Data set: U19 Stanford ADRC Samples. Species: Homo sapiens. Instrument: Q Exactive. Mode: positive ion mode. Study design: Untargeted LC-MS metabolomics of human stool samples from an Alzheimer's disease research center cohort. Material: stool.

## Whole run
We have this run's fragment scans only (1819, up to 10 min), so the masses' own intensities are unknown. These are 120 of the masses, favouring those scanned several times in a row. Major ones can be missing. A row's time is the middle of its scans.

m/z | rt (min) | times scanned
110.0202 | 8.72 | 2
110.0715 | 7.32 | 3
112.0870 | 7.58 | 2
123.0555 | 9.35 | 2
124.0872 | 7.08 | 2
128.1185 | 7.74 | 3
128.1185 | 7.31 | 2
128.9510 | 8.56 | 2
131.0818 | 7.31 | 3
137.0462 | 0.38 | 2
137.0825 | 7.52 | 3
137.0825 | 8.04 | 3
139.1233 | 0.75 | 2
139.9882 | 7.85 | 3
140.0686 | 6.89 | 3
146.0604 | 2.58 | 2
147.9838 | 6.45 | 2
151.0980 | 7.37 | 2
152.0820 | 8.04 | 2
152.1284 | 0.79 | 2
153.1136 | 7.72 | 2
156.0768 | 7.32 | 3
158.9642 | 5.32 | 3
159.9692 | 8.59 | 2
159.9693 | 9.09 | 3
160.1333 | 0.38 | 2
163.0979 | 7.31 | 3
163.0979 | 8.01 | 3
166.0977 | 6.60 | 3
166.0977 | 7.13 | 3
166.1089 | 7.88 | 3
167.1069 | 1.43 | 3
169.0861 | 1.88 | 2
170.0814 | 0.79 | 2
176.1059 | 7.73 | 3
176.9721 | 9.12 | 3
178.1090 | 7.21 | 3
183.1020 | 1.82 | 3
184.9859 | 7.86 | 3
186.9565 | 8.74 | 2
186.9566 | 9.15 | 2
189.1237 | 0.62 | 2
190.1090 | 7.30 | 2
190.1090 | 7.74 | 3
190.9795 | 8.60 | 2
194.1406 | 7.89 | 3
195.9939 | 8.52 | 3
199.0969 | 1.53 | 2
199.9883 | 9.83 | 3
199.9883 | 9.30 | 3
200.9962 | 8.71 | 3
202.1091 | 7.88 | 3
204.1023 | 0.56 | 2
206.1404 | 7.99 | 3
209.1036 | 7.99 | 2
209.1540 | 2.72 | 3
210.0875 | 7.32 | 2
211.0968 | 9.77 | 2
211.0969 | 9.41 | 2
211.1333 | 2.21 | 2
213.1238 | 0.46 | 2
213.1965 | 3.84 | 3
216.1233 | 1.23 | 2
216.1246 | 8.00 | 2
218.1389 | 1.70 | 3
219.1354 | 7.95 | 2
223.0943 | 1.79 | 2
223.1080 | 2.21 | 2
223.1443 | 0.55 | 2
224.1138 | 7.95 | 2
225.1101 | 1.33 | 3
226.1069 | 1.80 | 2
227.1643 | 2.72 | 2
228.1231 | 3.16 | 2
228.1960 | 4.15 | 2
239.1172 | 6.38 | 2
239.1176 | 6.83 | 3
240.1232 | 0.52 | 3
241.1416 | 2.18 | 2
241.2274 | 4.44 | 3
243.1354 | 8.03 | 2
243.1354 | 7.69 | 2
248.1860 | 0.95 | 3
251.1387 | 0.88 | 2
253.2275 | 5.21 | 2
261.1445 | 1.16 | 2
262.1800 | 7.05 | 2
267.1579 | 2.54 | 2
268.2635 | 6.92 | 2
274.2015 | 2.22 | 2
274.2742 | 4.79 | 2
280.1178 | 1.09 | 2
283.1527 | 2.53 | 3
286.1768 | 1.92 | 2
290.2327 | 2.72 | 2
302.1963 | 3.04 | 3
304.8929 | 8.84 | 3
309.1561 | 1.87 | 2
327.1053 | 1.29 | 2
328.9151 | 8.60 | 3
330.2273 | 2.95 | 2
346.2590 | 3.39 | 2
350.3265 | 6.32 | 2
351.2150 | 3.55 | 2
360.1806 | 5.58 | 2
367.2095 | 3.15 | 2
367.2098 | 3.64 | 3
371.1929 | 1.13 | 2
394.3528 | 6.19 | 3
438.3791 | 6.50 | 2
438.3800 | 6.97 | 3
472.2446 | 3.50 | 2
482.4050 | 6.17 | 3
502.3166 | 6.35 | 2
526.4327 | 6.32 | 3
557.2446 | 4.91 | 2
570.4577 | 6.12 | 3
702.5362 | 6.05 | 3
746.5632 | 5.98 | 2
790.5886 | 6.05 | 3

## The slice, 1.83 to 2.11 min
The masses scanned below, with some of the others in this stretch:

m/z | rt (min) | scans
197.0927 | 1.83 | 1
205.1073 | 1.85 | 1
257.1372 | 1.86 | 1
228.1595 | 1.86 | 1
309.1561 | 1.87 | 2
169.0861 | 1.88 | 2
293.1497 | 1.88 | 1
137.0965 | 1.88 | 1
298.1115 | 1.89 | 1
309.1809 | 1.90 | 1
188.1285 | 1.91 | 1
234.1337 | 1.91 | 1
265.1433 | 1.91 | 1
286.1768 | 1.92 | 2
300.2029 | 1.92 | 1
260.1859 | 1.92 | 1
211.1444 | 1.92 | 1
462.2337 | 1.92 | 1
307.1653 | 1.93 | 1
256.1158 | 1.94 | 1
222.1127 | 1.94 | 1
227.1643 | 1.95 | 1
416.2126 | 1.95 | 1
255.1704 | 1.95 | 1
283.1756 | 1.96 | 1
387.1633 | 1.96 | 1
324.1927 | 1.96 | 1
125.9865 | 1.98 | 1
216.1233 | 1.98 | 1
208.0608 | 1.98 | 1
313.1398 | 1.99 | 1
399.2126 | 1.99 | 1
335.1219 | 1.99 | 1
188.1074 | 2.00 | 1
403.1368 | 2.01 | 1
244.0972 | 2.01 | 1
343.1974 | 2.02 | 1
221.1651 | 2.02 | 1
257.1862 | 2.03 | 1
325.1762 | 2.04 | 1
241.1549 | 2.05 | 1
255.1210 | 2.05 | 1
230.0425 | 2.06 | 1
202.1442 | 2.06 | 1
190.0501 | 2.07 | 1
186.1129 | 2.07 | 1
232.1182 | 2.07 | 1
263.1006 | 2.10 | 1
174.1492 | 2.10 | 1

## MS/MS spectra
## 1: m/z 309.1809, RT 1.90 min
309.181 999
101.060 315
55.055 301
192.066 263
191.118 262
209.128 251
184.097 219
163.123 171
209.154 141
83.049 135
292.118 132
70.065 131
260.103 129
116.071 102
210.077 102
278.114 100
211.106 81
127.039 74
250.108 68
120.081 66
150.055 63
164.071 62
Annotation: Ion formula probably C16H25N2O4+.
Peaks: 55.055 C4H7+; 70.065 C4H8N+; 83.049 C5H7O+; 101.060 C5H9O2+; 116.071 C5H10NO2+; 120.081 C8H10N+; 127.039 C6H7O3+; 150.055 C8H8NO2+; 163.123 C10H15N2+; 164.071 C9H10NO2+; 184.097 C9H14NO3+; 191.118 C11H15N2O+; 192.066 C10H10NO3+; 209.128 C11H17N2O2+; 209.154 C13H21O2+; 210.077 C10H12NO4+ (C6H13N lost); 250.108 C13H16NO4+ (C3H9N lost); 309.181 precursor

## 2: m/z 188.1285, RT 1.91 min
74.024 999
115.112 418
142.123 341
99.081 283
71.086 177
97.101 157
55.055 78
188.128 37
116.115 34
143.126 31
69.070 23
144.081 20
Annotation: [M+H]+ of C9H17NO3, probably 2-amino-4-oxononanoic acid, CCCCCC(=O)CC(N)C(=O)O. Class: Carboxylic acids and derivatives.
Chance of each structure for C9H17NO3 [M+H]+: 2-amino-4-oxononanoic acid, CCCCCC(=O)CC(N)C(=O)O: 70%; something else: 30%
Peaks: 55.055 C4H7+; 71.086 C5H11+ (piece *CCCCC); 74.024 C2H4NO2+; 97.101 C7H13+ (C2H5NO3 lost); 99.081 C6H11O+ (piece *C(=O)CCCCC); 115.112 C7H15O+ (piece *CC(=O)CCCCC); 142.123 C8H16NO+ (CH2O2 lost); 188.128 precursor

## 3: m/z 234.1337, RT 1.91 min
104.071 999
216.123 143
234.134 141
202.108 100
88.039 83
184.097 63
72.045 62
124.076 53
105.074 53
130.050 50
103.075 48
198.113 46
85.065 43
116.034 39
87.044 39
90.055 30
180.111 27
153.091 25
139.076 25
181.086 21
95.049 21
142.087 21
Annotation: [M+H]+ of C10H19NO5; best candidate, uncertain: Methyl pantothenate, COC(=O)CCNC(=O)C(O)C(C)(C)CO. Class: Carboxylic acids and derivatives.
Chance of each structure for C10H19NO5 [M+H]+: Methyl pantothenate, COC(=O)CCNC(=O)C(O)C(C)(C)CO: 64%; something else: 36%
Peaks: 72.045 C3H6NO+; 85.065 C5H9O+; 88.039 C3H6NO2+; 103.075 C5H11O2+; 104.071 C4H10NO2+; 124.076 C7H10NO+; 130.050 C5H8NO3+; 184.097 C9H14NO3+; 198.113 C10H16NO3+ (2 H2O lost); 202.108 C9H16NO4+ (CH4O lost); 216.123 C10H18NO4+ (H2O lost); 234.134 precursor

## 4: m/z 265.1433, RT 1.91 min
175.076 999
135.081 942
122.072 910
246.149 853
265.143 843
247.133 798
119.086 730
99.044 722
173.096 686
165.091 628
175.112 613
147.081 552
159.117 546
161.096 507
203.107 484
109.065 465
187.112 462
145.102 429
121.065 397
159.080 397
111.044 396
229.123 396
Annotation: Losses from the precursor: H2O to 247.133, 2 H2O to 229.123, C6H10O4 to 119.086. Fragments with one fitting formula: 159.117 C12H15+, 145.102 C11H13+, 135.081 C9H11O+, 122.072 C6H8N3+, 121.065 C8H9O+, 119.086 C9H11+, 111.044 C6H7O2+, 109.065 C7H9O+, 99.044 C5H7O2+.

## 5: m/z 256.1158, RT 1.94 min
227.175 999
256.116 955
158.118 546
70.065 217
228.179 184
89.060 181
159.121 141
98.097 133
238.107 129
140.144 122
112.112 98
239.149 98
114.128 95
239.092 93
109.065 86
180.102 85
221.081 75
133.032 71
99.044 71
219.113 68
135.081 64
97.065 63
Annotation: Elutes with scan 3, and the two masses fit one molecule, C10H19NO5, as [M+H]+ there and [M+Na]+ here. The ion is then C10H19NNaO5+.

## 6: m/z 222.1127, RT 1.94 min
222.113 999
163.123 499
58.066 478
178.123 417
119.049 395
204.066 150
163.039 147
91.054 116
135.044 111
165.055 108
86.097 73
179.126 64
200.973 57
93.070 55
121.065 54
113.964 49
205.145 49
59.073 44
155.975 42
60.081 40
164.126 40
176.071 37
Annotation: Ion formula probably C12H16NO3+.
Peaks: 58.066 C3H8N+; 60.081 C3H10N+; 86.097 C5H12N+; 91.054 C7H7+; 93.070 C7H9+; 119.049 C8H7O+; 121.065 C8H9O+; 135.044 C8H7O2+ (C4H9NO lost); 163.039 C9H7O3+ (C3H9N lost); 165.055 C9H9O3+ (C3H7N lost); 176.071 C10H10NO2+ (C2H6O lost); 178.123 C11H16NO+ (CO2 lost); 222.113 precursor

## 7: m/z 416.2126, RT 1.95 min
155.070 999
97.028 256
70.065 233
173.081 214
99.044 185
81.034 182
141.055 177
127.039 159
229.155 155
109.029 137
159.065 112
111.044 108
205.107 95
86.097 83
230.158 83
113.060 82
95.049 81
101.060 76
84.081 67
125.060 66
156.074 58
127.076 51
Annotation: The ion is C16H34NO11+. Class: Organooxygen compounds.
Peaks: 81.034 C5H5O+; 95.049 C6H7O+; 97.028 C5H5O2+; 99.044 C5H7O2+; 101.060 C5H9O2+; 109.029 C6H5O2+; 111.044 C6H7O2+; 113.060 C6H9O2+; 125.060 C7H9O2+; 127.039 C6H7O3+; 127.076 C7H11O2+; 141.055 C7H9O3+; 155.070 C8H11O3+; 159.065 C7H11O4+; 173.081 C8H13O4+; 205.107 C9H17O5+

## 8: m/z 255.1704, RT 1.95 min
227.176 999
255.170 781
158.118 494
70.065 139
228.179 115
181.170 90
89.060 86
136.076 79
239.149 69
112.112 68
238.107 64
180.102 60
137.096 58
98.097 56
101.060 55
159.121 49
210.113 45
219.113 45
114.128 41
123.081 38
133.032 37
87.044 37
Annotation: Ion formula probably C13H23N2O3+.
Peaks: 70.065 C4H8N+; 98.097 C6H12N+; 101.060 C5H9O2+; 112.112 C7H14N+; 114.128 C7H16N+; 136.076 C8H10NO+; 137.096 C9H13O+; 158.118 C8H16NO2+ (C5H7NO lost); 180.102 C10H14NO2+ (C3H9NO lost); 181.170 C11H21N2+ (C2H2O3 lost); 210.113 C11H16NO3+ (C2H7N lost); 227.176 C12H23N2O2+ (CO lost); 255.170 precursor

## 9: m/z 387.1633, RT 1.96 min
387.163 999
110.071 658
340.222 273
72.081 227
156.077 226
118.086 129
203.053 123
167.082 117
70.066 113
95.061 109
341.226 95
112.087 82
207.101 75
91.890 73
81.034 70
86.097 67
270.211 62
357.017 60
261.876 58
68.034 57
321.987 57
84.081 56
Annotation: Losses from the precursor: C6H12O6 to 207.101. Fragments with one fitting formula: 167.082 C8H11N2O2+, 156.077 C6H10N3O2+, 118.086 C5H12NO2+, 112.087 C5H10N3+, 110.071 C5H8N3+, 95.061 C5H7N2+, 86.097 C5H12N+, 84.081 C5H10N+, 81.034 C5H5O+, 72.081 C4H10N+, 70.066 C4H8N+. Often a marker: 110.071 (histidine immonium), 70.066 (proline immonium); isomers are possible.

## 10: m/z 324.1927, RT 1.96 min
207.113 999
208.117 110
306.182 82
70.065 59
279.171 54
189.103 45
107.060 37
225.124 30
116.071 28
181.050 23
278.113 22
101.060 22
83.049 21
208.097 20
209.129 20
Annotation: Ion formula probably C16H26N3O4+.
Peaks: 70.065 C4H8N+; 189.103 C11H13N2O+; 207.113 C11H15N2O2+; 279.171 C15H23N2O3+ (CH3NO lost); 306.182 C16H24N3O3+ (H2O lost)

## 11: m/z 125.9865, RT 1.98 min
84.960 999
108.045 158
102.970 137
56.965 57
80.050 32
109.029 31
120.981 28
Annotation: Likely calcium adduct ion: CaC3H4NO2+.

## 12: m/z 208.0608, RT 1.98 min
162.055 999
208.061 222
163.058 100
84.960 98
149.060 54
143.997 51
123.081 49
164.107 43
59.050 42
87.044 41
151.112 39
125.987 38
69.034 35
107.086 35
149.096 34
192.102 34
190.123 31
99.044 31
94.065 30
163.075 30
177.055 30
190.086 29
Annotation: Likely formula C10H9NO4 ([M+H]+, ion C10H10NO4+).
Peaks: 87.044 C4H7O2+; 149.060 C9H9O2+ (CHNO2 lost); 162.055 C9H8NO2+ (CH2O2 lost); 208.061 precursor

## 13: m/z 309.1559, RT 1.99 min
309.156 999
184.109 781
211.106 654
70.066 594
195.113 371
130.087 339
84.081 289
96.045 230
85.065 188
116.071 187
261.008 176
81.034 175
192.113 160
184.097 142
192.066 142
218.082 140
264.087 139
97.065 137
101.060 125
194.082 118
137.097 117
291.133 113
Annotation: Ion formula probably C14H21N4O4+.
Peaks: 70.066 C4H8N+; 81.034 C5H5O+; 84.081 C5H10N+; 85.065 C5H9O+; 96.045 C5H6NO+; 97.065 C6H9O+; 101.060 C5H9O2+; 116.071 C5H10NO2+; 130.087 C6H12NO2+; 137.097 C9H13O+; 184.097 C9H14NO3+; 184.109 C8H14N3O2+; 192.066 C10H10NO3+; 192.113 C10H14N3O+; 194.082 C10H12NO3+; 195.113 C10H15N2O2+; 218.082 C12H12NO3+ (C2H9N3O lost); 309.156 precursor

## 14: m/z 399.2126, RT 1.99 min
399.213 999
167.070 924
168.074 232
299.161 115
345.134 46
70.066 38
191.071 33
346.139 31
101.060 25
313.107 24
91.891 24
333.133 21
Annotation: Ranked ion formulas (unconfirmed): C19H31N2O7+, score 0.40.

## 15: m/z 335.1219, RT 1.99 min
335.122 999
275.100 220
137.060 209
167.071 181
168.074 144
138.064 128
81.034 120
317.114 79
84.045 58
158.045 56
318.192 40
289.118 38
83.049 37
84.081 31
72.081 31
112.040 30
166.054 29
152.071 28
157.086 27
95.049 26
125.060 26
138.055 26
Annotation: The ion is C14H20N2NaO6+. Another ion of the same compound would help confirm this.
Peaks: 72.081 C4H10N+; 81.034 C5H5O+; 83.049 C5H7O+; 84.045 C4H6NO+; 84.081 C5H10N+; 95.049 C6H7O+; 112.040 C5H6NO2+; 125.060 C7H9O2+; 137.060 C8H9O2+; 138.055 C7H8NO2+; 152.071 C8H10NO2+; 157.086 C8H13O3+; 158.045 C6H8NO4+; 166.054 C11H6N2+•; 167.071 C9H11O3+; 275.100 C12H16N2NaO4+ (C2H4O2 lost); 335.122 precursor

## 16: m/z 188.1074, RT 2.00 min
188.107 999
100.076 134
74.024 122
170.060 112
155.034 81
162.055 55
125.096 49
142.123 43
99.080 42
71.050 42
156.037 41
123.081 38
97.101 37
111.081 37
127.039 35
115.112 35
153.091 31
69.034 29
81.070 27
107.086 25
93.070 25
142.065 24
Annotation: Ion formula probably C12H14NO+. The call may need more than this one scan.

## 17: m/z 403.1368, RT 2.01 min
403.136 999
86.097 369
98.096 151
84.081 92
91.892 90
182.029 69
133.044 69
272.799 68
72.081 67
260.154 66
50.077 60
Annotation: Fragments with one fitting formula: 98.096 C6H12N+, 86.097 C5H12N+, 84.081 C5H10N+, 72.081 C4H10N+. Often a marker: 86.097 (leucine or isoleucine immonium), 84.081 (lysine or pipecolate immonium); isomers are possible.

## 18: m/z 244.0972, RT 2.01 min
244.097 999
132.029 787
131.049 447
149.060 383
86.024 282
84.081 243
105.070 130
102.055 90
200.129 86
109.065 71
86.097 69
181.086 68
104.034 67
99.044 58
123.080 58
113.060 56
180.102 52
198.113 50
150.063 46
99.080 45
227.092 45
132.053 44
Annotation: Ion formula probably C14H14NO3+.
Peaks: 86.024 C3H4NO2+; 99.044 C5H7O2+; 102.055 C4H8NO2+; 104.034 C3H6NO3+; 105.070 C8H9+; 109.065 C7H9O+; 113.060 C6H9O2+; 123.080 C8H11O+; 131.049 C9H7O+; 149.060 C9H9O2+ (C5H5NO lost); 244.097 precursor

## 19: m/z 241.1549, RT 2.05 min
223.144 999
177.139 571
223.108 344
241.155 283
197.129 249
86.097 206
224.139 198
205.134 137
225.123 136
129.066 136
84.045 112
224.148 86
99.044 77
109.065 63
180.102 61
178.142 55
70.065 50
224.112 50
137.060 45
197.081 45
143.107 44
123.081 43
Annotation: The ion is C12H21N2O3+.
Peaks: 70.065 C4H8N+; 84.045 C4H6NO+; 86.097 C5H12N+; 99.044 C5H7O2+; 109.065 C7H9O+; 123.081 C8H11O+; 129.066 C5H9N2O2+; 137.060 C8H9O2+; 143.107 C8H15O2+ (C4H6N2O lost); 177.139 C11H17N2+ (CH2O2 + H2O lost); 180.102 C10H14NO2+ (C2H7NO lost); 197.129 C10H17N2O2+ (C2H4O lost); 205.134 C12H17N2O+ (2 H2O lost); 223.144 C12H19N2O2+ (H2O lost); 225.123 C11H17N2O3+ (CH4 lost); 241.155 precursor

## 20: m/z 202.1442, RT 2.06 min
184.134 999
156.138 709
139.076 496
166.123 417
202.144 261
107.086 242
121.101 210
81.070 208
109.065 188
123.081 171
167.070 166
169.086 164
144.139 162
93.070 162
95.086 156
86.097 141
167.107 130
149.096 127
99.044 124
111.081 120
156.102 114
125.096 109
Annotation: Likely formula C10H19NO3 ([M+H]+, ion C10H20NO3+).
Peaks: 81.070 C6H9+; 86.097 C5H12N+; 93.070 C7H9+; 95.086 C7H11+; 99.044 C5H7O2+; 107.086 C8H11+; 109.065 C7H9O+; 111.081 C7H11O+ (C3H9NO2 lost); 121.101 C9H13+; 123.081 C8H11O+; 125.096 C8H13O+ (C2H7NO2 lost); 139.076 C8H11O2+; 144.139 C8H18NO+ (C2H2O2 lost); 149.096 C10H13O+ (2 H2O + NH3 lost); 156.102 C8H14NO2+ (C2H6O lost); 156.138 C9H18NO+ (CH2O2 lost); 166.123 C10H16NO+ (2 H2O lost); 167.107 C10H15O2+ (H2O + NH3 lost); 184.134 C10H18NO2+ (H2O lost); 202.144 precursor

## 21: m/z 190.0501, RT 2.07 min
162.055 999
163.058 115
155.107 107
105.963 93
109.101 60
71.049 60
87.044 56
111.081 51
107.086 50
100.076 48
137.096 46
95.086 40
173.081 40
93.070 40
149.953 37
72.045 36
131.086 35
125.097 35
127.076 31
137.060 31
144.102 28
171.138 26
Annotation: Likely formula C10H7NO3 ([M+H]+, ion C10H8NO3+).
Chance of each structure for C10H7NO3 [M+H]+: Kynurenic acid, O=C(O)c1cc(=O)c2ccccc2[nH]1: 25%; something else: 75%
Peaks: 162.055 C9H8NO2+ (CO lost)

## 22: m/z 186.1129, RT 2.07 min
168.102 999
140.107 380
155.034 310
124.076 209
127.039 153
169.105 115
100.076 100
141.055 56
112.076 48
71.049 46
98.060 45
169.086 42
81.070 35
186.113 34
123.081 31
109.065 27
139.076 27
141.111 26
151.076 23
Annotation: The ion is C9H16NO3+.
Peaks: 71.049 C4H7O+; 98.060 C5H8NO+ (C4H8O2 lost); 100.076 C5H10NO+ (C4H6O2 lost); 112.076 C6H10NO+ (C3H6O2 lost); 124.076 C7H10NO+ (C2H6O2 lost); 127.039 C6H7O3+ (C3H9N lost); 140.107 C8H14NO+ (CH2O2 lost); 141.055 C7H9O3+ (C2H7N lost); 168.102 C9H14NO2+ (H2O lost); 169.086 C9H13O3+ (NH3 lost); 186.113 precursor

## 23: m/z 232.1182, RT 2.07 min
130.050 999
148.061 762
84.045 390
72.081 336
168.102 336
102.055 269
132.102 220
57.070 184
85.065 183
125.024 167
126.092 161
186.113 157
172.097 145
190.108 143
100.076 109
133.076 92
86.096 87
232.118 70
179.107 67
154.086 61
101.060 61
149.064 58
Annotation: Likely formula C10H17NO5 ([M+H]+, ion C10H18NO5+). Class: Carboxylic acids and derivatives.
Chance of each structure for C10H17NO5 [M+H]+: CC(C)CC(=O)NC(CCC(=O)O)C(=O)O: 10%; something else: 90%
Peaks: 57.070 C4H9+; 72.081 C4H10N+; 84.045 C4H6NO+; 85.065 C5H9O+; 86.096 C5H12N+; 100.076 C5H10NO+; 101.060 C5H9O2+; 102.055 C4H8NO2+; 125.024 C6H5O3+; 126.092 C7H12NO+; 130.050 C5H8NO3+; 132.102 C6H14NO2+; 148.061 C5H10NO4+ (C5H8O lost); 154.086 C8H12NO2+ (C2H6O3 lost); 168.102 C9H14NO2+ (CH2O2 + H2O lost); 172.097 C8H14NO3+ (C2H4O2 lost); 186.113 C9H16NO3+ (CH2O2 lost); 190.108 C8H16NO4+ (C2H2O lost); 232.118 precursor

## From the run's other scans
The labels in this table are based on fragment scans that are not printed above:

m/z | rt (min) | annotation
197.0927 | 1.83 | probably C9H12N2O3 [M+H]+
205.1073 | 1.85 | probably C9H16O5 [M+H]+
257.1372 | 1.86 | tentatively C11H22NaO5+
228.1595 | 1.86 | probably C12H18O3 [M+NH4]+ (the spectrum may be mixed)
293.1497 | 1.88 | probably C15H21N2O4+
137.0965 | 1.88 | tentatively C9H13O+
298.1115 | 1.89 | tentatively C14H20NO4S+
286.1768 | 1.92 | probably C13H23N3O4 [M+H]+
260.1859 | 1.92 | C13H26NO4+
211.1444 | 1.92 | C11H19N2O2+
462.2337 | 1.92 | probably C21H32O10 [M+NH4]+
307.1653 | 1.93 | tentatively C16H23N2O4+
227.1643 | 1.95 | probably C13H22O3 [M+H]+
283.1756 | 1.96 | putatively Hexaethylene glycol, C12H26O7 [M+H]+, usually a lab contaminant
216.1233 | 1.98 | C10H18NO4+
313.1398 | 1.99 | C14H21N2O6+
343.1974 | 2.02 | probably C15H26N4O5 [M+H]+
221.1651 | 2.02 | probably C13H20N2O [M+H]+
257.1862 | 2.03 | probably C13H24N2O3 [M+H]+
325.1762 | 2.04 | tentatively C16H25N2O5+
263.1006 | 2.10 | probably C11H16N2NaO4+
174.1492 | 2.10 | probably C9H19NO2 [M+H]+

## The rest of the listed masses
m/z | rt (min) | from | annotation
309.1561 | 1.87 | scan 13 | tentatively C14H21N4O4+
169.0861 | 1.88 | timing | probably [M+H-2H2O]+ of the molecule that gives 205.1073 (C9H16O5)
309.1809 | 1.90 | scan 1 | tentatively C16H25N2O4+
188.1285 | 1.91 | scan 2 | likely 2-amino-4-oxononanoic acid, C9H17NO3 [M+H]+
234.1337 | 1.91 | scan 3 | tentatively Methyl pantothenate, C10H19NO5 [M+H]+
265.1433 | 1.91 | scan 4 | not assigned
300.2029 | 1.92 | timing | probably [M+NH4]+ of the molecule that gives 283.1756 (putatively Hexaethylene glycol), usually a lab contaminant
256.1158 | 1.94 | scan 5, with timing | probably [M+Na]+ of the molecule that gives 234.1337 (tentatively Methyl pantothenate)
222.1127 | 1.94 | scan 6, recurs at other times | tentatively C12H16NO3+ (perhaps background, or a peak's tail)
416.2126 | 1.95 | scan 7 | C16H34NO11+
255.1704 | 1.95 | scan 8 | tentatively C13H23N2O3+
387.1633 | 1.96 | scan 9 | not assigned
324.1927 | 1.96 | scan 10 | tentatively C16H26N3O4+
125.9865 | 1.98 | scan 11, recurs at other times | probably a calcium adduct ion (perhaps background, or a peak's tail)
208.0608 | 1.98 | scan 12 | probably C10H9NO4 [M+H]+
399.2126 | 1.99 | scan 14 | not assigned
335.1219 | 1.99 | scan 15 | probably C14H20N2NaO6+
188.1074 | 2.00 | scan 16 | tentatively C12H14NO+
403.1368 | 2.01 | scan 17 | not assigned
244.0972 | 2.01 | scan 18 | tentatively C14H14NO3+
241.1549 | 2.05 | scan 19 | C12H21N2O3+
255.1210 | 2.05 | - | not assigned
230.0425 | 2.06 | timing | probably [M+Na]+ of the molecule that gives 208.0608 (C10H9NO4)
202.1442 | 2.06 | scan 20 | probably C10H19NO3 [M+H]+
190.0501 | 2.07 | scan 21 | probably C10H7NO3 [M+H]+
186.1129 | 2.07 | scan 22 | C9H16NO3+
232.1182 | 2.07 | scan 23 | probably C10H17NO5 [M+H]+

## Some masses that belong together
- At 1.85 min, 2 masses probably come from one molecule, C9H16O5: 205.1073 [M+H]+ and 169.0861 [M+H-2H2O]+.
- At 1.91 min, 2 masses probably come from one molecule, tentatively Methyl pantothenate (C10H19NO5): 234.1337 [M+H]+ and 256.1158 [M+Na]+.
- At 1.96 min, 2 masses probably come from one molecule, putatively Hexaethylene glycol (C12H26O7), usually a lab contaminant: 283.1756 [M+H]+ and 300.2029 [M+NH4]+.
- At 1.98 min, 2 masses probably come from one molecule, C10H9NO4: 208.0608 [M+H]+ and 230.0425 [M+Na]+.